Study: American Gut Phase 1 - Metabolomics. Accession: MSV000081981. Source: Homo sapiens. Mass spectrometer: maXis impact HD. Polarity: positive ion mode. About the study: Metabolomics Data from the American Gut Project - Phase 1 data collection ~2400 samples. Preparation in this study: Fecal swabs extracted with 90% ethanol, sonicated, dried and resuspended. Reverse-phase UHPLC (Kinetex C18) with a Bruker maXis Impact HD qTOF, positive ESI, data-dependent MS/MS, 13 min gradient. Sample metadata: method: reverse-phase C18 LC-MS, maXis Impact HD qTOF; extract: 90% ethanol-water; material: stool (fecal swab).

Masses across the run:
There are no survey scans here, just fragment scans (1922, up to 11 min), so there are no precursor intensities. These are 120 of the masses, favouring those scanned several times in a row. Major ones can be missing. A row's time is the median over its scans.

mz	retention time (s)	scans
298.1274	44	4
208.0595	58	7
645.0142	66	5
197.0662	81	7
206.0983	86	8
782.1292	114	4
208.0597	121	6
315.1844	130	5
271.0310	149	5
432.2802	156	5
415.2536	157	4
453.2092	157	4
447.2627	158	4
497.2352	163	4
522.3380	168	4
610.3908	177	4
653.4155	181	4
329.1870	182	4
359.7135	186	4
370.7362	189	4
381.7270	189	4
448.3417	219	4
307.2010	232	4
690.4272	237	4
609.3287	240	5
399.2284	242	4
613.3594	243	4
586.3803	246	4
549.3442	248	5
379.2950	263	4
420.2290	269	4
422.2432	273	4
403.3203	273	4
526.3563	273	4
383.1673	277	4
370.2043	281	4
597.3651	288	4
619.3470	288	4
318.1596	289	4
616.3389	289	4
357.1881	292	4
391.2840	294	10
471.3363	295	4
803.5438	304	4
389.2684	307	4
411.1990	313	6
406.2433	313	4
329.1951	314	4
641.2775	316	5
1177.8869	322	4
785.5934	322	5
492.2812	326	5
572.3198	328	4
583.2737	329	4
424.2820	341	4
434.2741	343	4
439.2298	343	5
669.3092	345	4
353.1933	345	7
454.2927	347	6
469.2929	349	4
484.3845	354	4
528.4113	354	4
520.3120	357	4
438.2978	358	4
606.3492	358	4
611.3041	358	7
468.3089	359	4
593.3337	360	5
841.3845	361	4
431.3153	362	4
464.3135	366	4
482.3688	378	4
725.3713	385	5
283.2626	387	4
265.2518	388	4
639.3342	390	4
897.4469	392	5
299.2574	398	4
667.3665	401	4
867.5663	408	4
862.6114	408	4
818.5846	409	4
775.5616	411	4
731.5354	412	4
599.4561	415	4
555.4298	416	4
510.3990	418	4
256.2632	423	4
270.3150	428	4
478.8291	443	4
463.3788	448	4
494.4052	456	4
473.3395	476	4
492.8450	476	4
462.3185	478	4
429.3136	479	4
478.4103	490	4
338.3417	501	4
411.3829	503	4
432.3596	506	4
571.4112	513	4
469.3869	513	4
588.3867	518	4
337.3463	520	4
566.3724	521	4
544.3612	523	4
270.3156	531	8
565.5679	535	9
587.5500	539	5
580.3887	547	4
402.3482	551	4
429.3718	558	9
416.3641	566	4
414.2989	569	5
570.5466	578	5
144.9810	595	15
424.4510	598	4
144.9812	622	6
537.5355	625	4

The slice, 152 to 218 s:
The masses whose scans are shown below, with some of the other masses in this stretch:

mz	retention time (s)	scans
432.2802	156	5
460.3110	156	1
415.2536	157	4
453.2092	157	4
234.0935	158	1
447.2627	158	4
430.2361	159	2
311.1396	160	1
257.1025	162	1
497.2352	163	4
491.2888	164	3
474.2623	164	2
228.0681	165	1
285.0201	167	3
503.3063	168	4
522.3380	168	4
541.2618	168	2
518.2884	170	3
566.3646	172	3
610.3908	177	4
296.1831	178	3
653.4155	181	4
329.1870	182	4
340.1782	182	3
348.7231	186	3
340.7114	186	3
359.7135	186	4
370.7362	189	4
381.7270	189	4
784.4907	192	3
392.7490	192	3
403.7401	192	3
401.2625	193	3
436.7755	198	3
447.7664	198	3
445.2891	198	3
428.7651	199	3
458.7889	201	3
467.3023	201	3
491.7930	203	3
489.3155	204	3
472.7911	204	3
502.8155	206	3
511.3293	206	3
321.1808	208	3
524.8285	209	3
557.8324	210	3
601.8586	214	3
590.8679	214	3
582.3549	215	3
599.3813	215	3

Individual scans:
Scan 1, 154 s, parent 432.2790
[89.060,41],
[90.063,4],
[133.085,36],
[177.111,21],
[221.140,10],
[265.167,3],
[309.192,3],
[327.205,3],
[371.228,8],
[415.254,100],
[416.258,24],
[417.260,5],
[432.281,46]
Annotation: The ion is C18H42NO10+. This ion alone may not settle the call.

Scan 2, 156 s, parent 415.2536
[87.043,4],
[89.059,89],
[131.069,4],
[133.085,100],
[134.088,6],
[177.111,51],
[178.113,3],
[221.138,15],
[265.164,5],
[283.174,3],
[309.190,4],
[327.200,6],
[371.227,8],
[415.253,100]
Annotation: Putatively Nonaethylene glycol (C18H38O10, [M+H]+): OCCOCCOCCOCCOCCOCCOCCOCCOCCO Isomers are not excluded. (Organic oxygen compounds > Organooxygen compounds).
Assigned peaks:
- 87.043: C4H7O2+
- 89.059: C4H9O2+ (piece *CCOCCO)
- 131.069: C6H11O3+
- 133.085: C6H13O3+ (piece *CCOCCOCCO)
- 177.111: C8H17O4+ (piece *CCOCCOCCOCCO)
- 221.138: C10H21O5+ (piece *CCOCCOCCOCCOCCO)
- 265.164: C12H25O6+ (piece *CCOCCOCCOCCOCCOCCO)
- 283.174: C12H27O7+ (piece *OCCOCCOCCOCCOCCOCCO)
- 309.190: C14H29O7+ (piece *CCOCCOCCOCCOCCOCCOCCO)
- 327.200: C14H31O8+ (piece *OCCOCCOCCOCCOCCOCCOCCO)
- 371.227: C16H35O9+ (C2H4O lost)
- 415.253: precursor

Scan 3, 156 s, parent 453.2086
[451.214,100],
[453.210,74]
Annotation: Elutes with scan 2, and together they fit one molecule, C18H38O10, as [M+H]+ there and [M+K]+ here. That would make the ion C18H38KO10+.

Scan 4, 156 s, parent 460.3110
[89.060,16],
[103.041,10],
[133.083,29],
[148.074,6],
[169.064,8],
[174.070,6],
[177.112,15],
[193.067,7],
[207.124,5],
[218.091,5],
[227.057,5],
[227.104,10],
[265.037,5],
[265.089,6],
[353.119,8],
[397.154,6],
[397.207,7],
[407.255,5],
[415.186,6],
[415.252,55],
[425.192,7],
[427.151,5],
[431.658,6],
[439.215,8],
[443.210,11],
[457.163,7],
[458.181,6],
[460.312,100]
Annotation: Mass differences fit C2H7N to 415.252. By mass alone: 89.060 C4H9O2+. Often a marker: 89.060 (polyethylene glycol unit); isomers are possible. No confident formula. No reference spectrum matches.

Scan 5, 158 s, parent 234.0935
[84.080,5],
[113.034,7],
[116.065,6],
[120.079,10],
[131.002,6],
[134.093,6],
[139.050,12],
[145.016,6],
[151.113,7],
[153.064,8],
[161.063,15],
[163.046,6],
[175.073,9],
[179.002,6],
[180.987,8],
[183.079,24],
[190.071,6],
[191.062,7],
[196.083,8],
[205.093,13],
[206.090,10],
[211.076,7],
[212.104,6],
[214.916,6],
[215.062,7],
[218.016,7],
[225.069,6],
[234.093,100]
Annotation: By mass alone: 113.034 C4H5N2O2+, 84.080 C5H10N+. Often a marker: 84.080 (lysine or pipecolate immonium); isomers are possible. No confident formula. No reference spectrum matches.

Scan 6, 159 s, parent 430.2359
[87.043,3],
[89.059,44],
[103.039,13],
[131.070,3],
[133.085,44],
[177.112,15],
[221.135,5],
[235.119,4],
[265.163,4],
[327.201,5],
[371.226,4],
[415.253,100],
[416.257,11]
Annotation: By mass alone: 133.085 C6H13O3+, 103.039 C4H7O3+, 89.059 C4H9O2+. Often a marker: 133.085 (polyethylene glycol unit), 89.059 (polyethylene glycol unit); isomers are possible. No confident formula. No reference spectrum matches.

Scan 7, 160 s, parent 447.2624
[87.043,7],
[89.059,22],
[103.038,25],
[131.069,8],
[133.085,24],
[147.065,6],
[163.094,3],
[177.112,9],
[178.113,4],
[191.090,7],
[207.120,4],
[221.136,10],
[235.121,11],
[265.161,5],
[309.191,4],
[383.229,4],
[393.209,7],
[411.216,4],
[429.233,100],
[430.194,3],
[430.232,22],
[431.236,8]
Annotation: By mass alone: 103.038 C4H7O3+, 89.059 C4H9O2+, 87.043 C4H7O2+. Often a marker: 89.059 (polyethylene glycol unit); isomers are possible. No confident formula. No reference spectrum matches.

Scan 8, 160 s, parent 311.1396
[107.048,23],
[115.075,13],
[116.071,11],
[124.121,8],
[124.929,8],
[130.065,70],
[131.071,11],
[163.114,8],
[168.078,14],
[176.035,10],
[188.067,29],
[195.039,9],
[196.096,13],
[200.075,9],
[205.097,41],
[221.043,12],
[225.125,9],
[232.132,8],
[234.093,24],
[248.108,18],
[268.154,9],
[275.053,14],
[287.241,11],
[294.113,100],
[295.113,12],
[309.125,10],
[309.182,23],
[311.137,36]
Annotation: Tentative composition C18H19N2O3+.

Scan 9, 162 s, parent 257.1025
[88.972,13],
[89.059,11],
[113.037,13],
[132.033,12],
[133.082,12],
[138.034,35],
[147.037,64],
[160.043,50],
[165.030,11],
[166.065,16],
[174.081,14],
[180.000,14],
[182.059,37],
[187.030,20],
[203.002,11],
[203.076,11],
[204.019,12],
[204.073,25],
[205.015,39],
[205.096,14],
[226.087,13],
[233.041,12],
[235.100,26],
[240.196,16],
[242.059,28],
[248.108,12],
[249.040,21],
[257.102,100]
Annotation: By mass alone: 113.037 C9H5+, 89.059 C4H9O2+. Often a marker: 89.059 (polyethylene glycol unit); isomers are possible. No confident formula. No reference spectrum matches.

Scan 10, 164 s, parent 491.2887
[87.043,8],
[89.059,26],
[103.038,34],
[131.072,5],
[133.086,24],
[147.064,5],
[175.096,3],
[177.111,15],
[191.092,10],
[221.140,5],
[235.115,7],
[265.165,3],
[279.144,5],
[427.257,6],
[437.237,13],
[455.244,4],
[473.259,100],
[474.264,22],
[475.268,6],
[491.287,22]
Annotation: Tentative composition C28H44O5P+. The call may need more than this one scan.

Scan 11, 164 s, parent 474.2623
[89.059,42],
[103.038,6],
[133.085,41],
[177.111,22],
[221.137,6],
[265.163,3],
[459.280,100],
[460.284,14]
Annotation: By mass alone: 133.085 C6H13O3+, 103.038 C4H7O3+, 89.059 C4H9O2+. Often a marker: 133.085 (polyethylene glycol unit), 89.059 (polyethylene glycol unit); isomers are possible. No confident formula. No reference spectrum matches.

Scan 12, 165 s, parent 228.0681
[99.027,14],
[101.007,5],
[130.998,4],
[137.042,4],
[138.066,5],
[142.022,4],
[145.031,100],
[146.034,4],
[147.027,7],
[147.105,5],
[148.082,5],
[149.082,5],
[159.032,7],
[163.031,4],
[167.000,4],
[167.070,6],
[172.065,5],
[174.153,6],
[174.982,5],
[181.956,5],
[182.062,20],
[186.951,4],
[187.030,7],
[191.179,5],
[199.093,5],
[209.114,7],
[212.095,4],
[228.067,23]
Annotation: Tentative composition C10H14NO3S+. Confidence 0.57.
Assigned peaks:
- 99.027: C5H7S+ (C5H7NO3 lost)
- 137.042: C8H9S+ (C2H5NO3 lost)
- 145.031: C6H9O2S+ (C4H5NO lost)
- 167.070: C9H11O3+ (CH3NS lost)
- 182.062: C9H12NOS+ (CH2O2 lost)
- 228.067: precursor

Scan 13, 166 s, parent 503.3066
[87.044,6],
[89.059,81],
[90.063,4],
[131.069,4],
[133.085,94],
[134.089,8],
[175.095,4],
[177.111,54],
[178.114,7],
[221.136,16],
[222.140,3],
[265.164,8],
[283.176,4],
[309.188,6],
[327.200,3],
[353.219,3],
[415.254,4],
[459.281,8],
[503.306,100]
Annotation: Level 2: undecaethylene glycol | C22H46O12 | [M+H]+ | OCCOCCOCCOCCOCCOCCOCCOCCOCCOCCOCCO. Belongs to Organic oxygen compounds / Organooxygen compounds.
Assigned peaks:
- 87.044: C4H7O2+
- 89.059: C4H9O2+ (piece *CCOCCO)
- 131.069: C6H11O3+
- 133.085: C6H13O3+ (piece *CCOCCOCCO)
- 175.095: C8H15O4+
- 177.111: C8H17O4+ (piece *CCOCCOCCOCCO)
- 221.136: C10H21O5+ (piece *CCOCCOCCOCCOCCO)
- 265.164: C12H25O6+ (piece *CCOCCOCCOCCOCCOCCO)
- 327.200: C14H31O8+ (piece *OCCOCCOCCOCCOCCOCCOCCO)
- 503.306: precursor

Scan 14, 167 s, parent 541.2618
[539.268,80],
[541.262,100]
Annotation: Elutes with scan 13, and the two masses fit one molecule, C22H46O12, as [M+H]+ there and [M+K]+ here. That would make the ion C22H46KO12+.

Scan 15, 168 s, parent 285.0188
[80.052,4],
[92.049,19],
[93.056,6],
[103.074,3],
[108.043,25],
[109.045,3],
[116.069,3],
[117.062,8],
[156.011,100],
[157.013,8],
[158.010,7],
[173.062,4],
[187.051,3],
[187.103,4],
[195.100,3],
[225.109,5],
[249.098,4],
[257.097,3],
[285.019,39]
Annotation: [M+H]+ of C10H9ClN4O2S, probably Sulfachloropyridazine, Nc1ccc(S(=O)(=O)Nc2ccc(Cl)nn2)cc1. Confidence 0.86. Likely class: Benzene and substituted derivatives.
Assigned peaks:
- 92.049: C6H6N+ (piece *c1ccc(N)cc1)
- 108.043: C6H6NO+ (C4H4ClN3OS lost)
- 156.011: C6H6NO2S+ (piece *S(=O)(=O)c1ccc(N)cc1)
- 158.010: C5H5ClN3O+ (C5H5NOS lost)
- 285.019: precursor
Chance of each structure for C10H9ClN4O2S [M+H]+:
- 86% Sulfachloropyridazine, Nc1ccc(S(=O)(=O)Nc2ccc(Cl)nn2)cc1
- 4% Sulfaclozine, Nc1ccc(S(=O)(=O)Nc2cncc(Cl)n2)cc1
- 10% something else

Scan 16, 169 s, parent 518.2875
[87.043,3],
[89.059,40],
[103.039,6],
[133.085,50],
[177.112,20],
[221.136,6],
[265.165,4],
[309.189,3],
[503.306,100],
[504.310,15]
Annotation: By mass alone: 133.085 C6H13O3+, 103.039 C4H7O3+, 89.059 C4H9O2+. Often a marker: 133.085 (polyethylene glycol unit), 89.059 (polyethylene glycol unit); isomers are possible. No confident formula. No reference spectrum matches.

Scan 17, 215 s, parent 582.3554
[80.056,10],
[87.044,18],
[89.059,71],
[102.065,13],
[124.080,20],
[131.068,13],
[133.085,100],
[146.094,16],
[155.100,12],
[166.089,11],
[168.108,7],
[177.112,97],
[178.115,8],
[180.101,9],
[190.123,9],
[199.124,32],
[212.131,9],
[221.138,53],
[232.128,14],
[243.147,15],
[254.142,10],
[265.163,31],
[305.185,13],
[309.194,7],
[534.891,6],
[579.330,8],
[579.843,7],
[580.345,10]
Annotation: By mass alone: 133.085 C6H13O3+, 102.065 C3H8N3O+, 89.059 C4H9O2+, 87.044 C4H7O2+. Often a marker: 133.085 (polyethylene glycol unit), 89.059 (polyethylene glycol unit); isomers are possible. No confident formula. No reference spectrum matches.

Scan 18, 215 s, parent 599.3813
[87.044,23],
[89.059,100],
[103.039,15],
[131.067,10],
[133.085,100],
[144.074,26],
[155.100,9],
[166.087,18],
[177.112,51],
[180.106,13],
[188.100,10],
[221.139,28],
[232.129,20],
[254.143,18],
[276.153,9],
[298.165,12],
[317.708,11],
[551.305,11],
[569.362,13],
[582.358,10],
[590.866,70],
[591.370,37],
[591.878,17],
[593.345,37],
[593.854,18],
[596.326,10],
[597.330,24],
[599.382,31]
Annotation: By mass alone: 133.085 C6H13O3+, 103.039 C4H7O3+, 89.059 C4H9O2+, 87.044 C4H7O2+. Often a marker: 133.085 (polyethylene glycol unit), 89.059 (polyethylene glycol unit); isomers are possible. No confident formula. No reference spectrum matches.

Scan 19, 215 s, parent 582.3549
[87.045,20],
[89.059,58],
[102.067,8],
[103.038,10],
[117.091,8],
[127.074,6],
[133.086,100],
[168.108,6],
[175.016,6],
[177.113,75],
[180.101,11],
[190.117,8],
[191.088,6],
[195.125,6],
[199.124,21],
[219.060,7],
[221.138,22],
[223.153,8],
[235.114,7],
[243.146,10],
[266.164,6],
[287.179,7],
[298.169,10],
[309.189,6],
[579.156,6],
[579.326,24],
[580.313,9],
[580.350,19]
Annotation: By mass alone: 133.086 C6H13O3+, 117.091 C6H13O2+, 103.038 C4H7O3+, 89.059 C4H9O2+. Often a marker: 133.086 (polyethylene glycol unit), 89.059 (polyethylene glycol unit); isomers are possible. No confident formula. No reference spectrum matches.

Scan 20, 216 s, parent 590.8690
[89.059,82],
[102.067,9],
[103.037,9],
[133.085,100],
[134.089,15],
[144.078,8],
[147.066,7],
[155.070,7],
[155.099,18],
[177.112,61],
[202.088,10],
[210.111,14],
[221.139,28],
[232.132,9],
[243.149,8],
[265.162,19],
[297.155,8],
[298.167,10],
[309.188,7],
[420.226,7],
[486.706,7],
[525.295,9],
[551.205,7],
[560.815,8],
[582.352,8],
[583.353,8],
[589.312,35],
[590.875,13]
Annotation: By mass alone: 155.070 C8H11O3+, 133.085 C6H13O3+, 89.059 C4H9O2+. Often a marker: 133.085 (polyethylene glycol unit), 89.059 (polyethylene glycol unit); isomers are possible. No confident formula. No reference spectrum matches.

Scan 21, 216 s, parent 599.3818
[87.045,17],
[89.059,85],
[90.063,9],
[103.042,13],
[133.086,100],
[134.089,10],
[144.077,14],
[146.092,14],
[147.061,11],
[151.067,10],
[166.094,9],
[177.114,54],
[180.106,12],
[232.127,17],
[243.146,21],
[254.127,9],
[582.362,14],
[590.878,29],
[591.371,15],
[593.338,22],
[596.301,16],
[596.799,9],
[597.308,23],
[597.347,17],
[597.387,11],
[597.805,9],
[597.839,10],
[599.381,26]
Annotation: By mass alone: 133.086 C6H13O3+, 89.059 C4H9O2+. Often a marker: 133.086 (polyethylene glycol unit), 89.059 (polyethylene glycol unit); isomers are possible. No confident formula. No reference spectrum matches.

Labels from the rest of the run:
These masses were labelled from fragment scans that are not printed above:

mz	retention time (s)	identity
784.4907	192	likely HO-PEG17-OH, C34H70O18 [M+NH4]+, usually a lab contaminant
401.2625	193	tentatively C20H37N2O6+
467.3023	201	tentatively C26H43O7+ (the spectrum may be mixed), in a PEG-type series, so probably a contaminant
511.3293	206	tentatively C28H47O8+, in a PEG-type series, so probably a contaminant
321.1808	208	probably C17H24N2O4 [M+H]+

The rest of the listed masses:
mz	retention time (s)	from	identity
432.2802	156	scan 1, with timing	probably [M+NH4]+ of the molecule that gives 415.2536 (putatively Nonaethylene glycol), usually a lab contaminant
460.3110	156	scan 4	unknown
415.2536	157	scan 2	putatively Nonaethylene glycol, C18H38O10 [M+H]+, usually a lab contaminant
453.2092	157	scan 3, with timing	probably [M+K]+ of the molecule that gives 415.2536 (putatively Nonaethylene glycol), usually a lab contaminant
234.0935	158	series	probably an ethoxylated polymer, in a series 44.026 Da apart in neutral mass
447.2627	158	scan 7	unknown
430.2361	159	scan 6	unknown
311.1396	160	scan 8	tentatively C18H19N2O3+
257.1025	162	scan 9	unknown
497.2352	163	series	probably an ethoxylated polymer, in a series 44.026 Da apart in neutral mass
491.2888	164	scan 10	tentatively C28H44O5P+
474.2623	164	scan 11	unknown
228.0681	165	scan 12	tentatively C10H14NO3S+
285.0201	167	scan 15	likely Sulfachloropyridazine, C10H9ClN4O2S [M+H]+, often an added standard
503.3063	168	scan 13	putatively undecaethylene glycol, C22H46O12 [M+H]+, usually a lab contaminant
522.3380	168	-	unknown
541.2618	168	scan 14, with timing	probably [M+K]+ of the molecule that gives 503.3063 (putatively undecaethylene glycol), usually a lab contaminant
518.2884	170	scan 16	unknown
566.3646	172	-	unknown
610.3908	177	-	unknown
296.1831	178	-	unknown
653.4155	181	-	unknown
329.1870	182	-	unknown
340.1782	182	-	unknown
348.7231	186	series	probably an ethoxylated polymer, in a series 44.026 Da apart in neutral mass
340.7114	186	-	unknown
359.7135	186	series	probably an ethoxylated polymer, in a series 44.026 Da apart in neutral mass
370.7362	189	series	probably an ethoxylated polymer, in a series 44.026 Da apart in neutral mass
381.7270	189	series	probably an ethoxylated polymer, in a series 44.026 Da apart in neutral mass
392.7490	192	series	probably an ethoxylated polymer, in a series 44.026 Da apart in neutral mass
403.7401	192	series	probably an ethoxylated polymer, in a series 44.026 Da apart in neutral mass
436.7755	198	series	probably an ethoxylated polymer, in a series 44.026 Da apart in neutral mass
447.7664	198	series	probably an ethoxylated polymer, in a series 44.026 Da apart in neutral mass
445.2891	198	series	probably an ethoxylated polymer, in a series 44.026 Da apart in neutral mass
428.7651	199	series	probably an ethoxylated polymer, in a series 44.026 Da apart in neutral mass
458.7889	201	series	probably an ethoxylated polymer, in a series 44.026 Da apart in neutral mass
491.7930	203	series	probably an ethoxylated polymer, in a series 44.026 Da apart in neutral mass
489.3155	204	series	probably an ethoxylated polymer, in a series 44.026 Da apart in neutral mass
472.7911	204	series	probably an ethoxylated polymer, in a series 44.026 Da apart in neutral mass
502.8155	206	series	probably an ethoxylated polymer, in a series 44.026 Da apart in neutral mass
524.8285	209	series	probably an ethoxylated polymer, in a series 44.026 Da apart in neutral mass
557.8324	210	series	probably an ethoxylated polymer, in a series 44.026 Da apart in neutral mass
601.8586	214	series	probably an ethoxylated polymer, in a series 44.026 Da apart in neutral mass
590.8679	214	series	probably an ethoxylated polymer, in a series 44.026 Da apart in neutral mass
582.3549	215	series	probably an ethoxylated polymer, in a series 44.026 Da apart in neutral mass
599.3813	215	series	probably an ethoxylated polymer, in a series 44.026 Da apart in neutral mass

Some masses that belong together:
- At 157 s, 3 masses probably come from one molecule, putatively Nonaethylene glycol (C18H38O10), usually a lab contaminant: 415.2536 [M+H]+, 432.2802 [M+NH4]+ and 453.2092 [M+K]+.
- At 168 s, 2 masses probably come from one molecule, putatively undecaethylene glycol (C22H46O12), usually a lab contaminant: 503.3063 [M+H]+ and 541.2618 [M+K]+.